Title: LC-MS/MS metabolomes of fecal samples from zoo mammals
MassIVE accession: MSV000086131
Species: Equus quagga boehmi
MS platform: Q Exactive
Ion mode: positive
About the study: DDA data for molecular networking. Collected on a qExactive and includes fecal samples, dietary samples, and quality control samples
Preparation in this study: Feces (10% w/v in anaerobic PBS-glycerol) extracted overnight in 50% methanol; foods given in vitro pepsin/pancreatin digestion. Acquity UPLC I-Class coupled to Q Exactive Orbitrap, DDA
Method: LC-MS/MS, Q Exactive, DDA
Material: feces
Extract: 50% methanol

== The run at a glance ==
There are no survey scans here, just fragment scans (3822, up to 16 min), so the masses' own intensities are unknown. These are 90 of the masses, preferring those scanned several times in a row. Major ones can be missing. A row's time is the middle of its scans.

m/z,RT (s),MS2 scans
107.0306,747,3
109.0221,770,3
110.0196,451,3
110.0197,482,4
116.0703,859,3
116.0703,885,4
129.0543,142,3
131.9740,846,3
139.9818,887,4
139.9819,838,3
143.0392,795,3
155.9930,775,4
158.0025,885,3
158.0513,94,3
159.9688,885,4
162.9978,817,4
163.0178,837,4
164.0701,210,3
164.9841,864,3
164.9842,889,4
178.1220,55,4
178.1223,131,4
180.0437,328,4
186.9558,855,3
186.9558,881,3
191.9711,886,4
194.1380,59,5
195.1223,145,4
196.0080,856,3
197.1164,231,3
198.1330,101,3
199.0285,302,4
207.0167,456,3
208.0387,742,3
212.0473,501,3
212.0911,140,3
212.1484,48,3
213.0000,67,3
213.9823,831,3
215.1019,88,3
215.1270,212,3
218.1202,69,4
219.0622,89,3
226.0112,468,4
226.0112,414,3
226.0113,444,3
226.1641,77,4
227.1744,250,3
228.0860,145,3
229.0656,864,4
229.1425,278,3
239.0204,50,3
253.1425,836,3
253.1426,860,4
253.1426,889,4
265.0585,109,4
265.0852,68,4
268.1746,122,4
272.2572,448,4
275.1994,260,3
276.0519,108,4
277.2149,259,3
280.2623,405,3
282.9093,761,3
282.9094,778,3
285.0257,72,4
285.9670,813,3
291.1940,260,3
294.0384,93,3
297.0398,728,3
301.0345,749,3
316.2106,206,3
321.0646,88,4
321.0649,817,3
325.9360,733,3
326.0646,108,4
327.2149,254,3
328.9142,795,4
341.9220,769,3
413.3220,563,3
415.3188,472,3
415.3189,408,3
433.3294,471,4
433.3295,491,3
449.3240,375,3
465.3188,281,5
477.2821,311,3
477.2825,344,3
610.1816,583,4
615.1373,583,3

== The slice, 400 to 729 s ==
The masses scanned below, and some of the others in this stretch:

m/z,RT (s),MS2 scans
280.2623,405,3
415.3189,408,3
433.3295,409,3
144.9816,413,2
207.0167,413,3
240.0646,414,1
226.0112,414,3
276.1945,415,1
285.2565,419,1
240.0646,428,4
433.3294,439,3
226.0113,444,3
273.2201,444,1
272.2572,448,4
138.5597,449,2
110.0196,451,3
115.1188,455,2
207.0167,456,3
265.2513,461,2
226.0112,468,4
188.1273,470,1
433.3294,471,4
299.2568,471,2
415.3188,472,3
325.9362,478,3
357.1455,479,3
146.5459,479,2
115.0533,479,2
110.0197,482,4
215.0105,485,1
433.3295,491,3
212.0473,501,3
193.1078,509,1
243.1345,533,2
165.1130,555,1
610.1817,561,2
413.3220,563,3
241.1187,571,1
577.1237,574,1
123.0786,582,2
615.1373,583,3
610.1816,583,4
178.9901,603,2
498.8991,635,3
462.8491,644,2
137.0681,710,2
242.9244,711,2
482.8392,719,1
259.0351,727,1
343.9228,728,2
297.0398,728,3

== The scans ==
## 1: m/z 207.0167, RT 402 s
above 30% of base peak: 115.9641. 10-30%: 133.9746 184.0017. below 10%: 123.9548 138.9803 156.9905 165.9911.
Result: Likely inorganic or metal-containing ion.

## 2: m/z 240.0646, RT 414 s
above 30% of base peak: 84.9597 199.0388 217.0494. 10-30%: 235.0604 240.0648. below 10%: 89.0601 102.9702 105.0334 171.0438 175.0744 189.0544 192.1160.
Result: Likely calcium adduct ion: CaC8H14N3O3+.

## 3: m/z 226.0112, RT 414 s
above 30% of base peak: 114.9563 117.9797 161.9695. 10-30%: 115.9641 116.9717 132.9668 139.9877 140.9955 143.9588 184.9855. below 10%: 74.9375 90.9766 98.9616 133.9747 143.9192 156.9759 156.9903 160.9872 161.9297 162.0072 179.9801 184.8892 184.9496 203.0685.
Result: Likely inorganic or metal-containing ion.

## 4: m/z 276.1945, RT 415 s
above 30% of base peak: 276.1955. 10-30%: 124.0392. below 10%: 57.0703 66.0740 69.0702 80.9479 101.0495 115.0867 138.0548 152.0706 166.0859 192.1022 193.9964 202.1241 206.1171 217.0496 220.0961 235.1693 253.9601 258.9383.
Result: Peaks explained: 235.1693 C15H23O2+, 192.1022 C11H14NO2+, 166.0859 C9H12NO2+, 152.0706 C8H10NO2+, 138.0548 C7H8NO2+, 124.0392 C6H6NO2+. C17H26NO2+; most likely C17H25NO2 as [M+H]+. No structure assigned.
Chance of each structure for C17H25NO2 [M+H]+: CCC1Oc2cc[nH]c(=O)c2C2C(C)CC(C)CC12C: 0.20; CC1CC(C)C2c3c(ccn(O)c3=O)CC(C)C2(C)C1: 0.09; other: 0.71

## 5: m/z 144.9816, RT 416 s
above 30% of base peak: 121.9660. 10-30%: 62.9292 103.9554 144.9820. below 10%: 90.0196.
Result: Likely inorganic or metal-containing ion.

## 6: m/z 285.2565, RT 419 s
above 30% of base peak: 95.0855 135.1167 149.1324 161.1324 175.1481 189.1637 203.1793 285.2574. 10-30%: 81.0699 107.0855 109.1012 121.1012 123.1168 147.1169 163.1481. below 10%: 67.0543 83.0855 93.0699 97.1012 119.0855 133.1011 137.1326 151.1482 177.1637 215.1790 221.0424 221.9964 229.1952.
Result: Fragments: 149.1324 C11H17+, 135.1167 C10H15+. The ion is C21H33+. Class: Steroids and steroid derivatives.
Chance of each structure: pregnanediol, CC(O)C1CCC2C3CCC4CC(O)CCC4(C)C3CCC12C as [M+H-2H2O]+: 0.25; 5alpha-pregnene-3beta-ol, C=CC1CCC2C3CCC4CC(O)CCC4(C)C3CCC12C as [M+H-H2O]+: 0.04; other: 0.71

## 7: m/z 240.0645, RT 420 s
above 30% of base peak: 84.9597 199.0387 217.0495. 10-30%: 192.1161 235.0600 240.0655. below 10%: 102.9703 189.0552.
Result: Likely calcium adduct ion: CaC8H14N3O3+.

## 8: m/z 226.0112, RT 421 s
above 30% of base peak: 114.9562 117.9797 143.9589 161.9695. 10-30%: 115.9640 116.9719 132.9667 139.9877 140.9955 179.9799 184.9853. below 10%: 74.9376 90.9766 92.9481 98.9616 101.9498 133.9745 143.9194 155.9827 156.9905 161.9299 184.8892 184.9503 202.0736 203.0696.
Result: Likely inorganic or metal-containing ion.

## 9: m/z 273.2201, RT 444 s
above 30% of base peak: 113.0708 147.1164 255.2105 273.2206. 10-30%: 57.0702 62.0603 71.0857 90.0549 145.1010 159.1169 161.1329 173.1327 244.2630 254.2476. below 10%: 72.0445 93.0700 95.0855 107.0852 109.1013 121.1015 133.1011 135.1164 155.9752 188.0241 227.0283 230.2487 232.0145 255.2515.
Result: The ion is C19H29O+. Class: Steroids and steroid derivatives.
Chance of each structure: CC12CCC=CC1=CCC1C2CCC2(C)C(O)CCC12 as [M+H]+: 0.10; Dihydrotestosterone, CC12CCC3C(CCC4CC(=O)CCC43C)C1CCC2O as [M+H-H2O]+: 0.04; 5a-Androst-3-en-17-one, CC12CCC3C(CCC4C=CCCC43C)C1CCC2=O as [M+H]+: 0.03; other: 0.83

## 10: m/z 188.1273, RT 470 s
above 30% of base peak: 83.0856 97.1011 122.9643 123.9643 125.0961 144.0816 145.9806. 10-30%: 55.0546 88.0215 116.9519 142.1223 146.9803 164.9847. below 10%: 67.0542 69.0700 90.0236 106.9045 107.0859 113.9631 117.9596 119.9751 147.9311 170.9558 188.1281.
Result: Peaks explained: 142.1223 C8H16NO+, 125.0961 C8H13O+, 97.1011 C7H13+, 83.0856 C6H11+. The ion is C9H18NO3+. Some main peaks are unassigned, so the spectrum may be mixed.

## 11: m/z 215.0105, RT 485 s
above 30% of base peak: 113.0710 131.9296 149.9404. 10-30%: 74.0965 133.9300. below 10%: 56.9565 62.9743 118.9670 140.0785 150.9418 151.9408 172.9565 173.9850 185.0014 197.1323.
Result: Likely inorganic or metal-containing ion.

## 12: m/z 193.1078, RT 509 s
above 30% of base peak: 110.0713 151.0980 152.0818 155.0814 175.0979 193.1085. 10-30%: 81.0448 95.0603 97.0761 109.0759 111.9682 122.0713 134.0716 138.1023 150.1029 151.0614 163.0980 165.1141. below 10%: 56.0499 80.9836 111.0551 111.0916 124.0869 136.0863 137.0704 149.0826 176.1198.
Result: Fragment formulas: 152.0818 C7H10N3O+, 151.0980 C7H11N4+. The ion is C9H13N4O+.

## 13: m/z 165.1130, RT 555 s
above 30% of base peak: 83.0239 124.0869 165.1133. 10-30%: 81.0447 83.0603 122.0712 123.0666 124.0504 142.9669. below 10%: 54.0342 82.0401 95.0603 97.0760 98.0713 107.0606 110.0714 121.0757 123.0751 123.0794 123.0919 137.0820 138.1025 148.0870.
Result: The ion is C8H13N4+. A better scan would help confirm this.

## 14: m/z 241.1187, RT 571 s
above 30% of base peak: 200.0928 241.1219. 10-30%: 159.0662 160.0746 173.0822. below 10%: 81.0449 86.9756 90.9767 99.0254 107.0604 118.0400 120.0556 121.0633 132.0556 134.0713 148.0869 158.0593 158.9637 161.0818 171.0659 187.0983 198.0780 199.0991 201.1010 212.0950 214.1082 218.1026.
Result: The ion is C12H13N6+. This ion alone may not settle the call.

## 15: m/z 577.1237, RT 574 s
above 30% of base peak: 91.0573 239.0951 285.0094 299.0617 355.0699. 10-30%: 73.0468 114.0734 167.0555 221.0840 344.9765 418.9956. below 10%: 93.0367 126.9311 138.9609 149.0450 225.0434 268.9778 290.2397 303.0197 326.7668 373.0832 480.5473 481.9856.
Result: Likely siloxane background ion.

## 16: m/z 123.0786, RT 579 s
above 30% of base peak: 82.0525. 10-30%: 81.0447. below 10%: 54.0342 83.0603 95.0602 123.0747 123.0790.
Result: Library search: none. Formula: undetermined. Low-mass fragments fit 95.0602 C5H7N2+, 81.0447 C4H5N2+.

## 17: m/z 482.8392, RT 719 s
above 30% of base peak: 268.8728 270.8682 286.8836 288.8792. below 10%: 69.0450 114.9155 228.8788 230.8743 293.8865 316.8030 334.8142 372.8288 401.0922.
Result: Likely inorganic or metal-containing ion.

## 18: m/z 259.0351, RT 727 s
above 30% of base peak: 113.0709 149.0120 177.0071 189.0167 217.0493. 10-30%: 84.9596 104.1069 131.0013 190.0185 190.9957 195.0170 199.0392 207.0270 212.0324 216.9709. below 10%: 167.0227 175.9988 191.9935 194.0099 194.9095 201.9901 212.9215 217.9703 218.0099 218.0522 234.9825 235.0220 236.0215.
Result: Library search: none. Formula: undetermined.

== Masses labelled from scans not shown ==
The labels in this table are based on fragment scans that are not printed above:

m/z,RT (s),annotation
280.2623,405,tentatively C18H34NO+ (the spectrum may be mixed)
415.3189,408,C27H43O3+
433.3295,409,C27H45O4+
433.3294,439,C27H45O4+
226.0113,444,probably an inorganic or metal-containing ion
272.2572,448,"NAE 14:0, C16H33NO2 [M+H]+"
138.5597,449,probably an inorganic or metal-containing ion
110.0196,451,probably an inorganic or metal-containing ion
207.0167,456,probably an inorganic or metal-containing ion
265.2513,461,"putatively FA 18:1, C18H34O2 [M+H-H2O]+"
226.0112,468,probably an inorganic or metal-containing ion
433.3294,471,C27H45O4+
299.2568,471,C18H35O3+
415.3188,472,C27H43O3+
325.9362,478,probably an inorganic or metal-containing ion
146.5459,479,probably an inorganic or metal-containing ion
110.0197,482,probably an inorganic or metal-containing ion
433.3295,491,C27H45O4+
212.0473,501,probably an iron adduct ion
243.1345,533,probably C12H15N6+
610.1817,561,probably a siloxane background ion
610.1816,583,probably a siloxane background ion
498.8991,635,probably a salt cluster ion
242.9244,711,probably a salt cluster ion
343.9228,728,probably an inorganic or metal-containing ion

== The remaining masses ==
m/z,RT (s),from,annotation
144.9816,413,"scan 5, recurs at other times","probably an inorganic or metal-containing ion (perhaps background, or a peak's tail)"
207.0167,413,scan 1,probably an inorganic or metal-containing ion
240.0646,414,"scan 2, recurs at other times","probably a calcium adduct ion (perhaps background, or a peak's tail)"
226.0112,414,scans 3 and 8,probably an inorganic or metal-containing ion
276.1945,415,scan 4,probably C17H25NO2 [M+H]+
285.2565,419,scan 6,C21H33+
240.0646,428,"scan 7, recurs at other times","probably a calcium adduct ion (perhaps background, or a peak's tail)"
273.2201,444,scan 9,C19H29O+
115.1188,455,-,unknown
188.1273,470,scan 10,probably C9H18NO3+ (the spectrum may be mixed)
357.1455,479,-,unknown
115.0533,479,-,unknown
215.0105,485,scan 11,probably an inorganic or metal-containing ion
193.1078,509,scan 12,C9H13N4O+
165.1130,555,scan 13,probably C8H13N4+
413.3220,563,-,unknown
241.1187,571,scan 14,probably C12H13N6+
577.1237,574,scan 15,probably a siloxane background ion
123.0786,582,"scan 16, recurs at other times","unknown (perhaps background, or a peak's tail)"
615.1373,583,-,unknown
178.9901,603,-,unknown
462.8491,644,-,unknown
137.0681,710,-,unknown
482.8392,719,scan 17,probably an inorganic or metal-containing ion
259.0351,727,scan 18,unknown
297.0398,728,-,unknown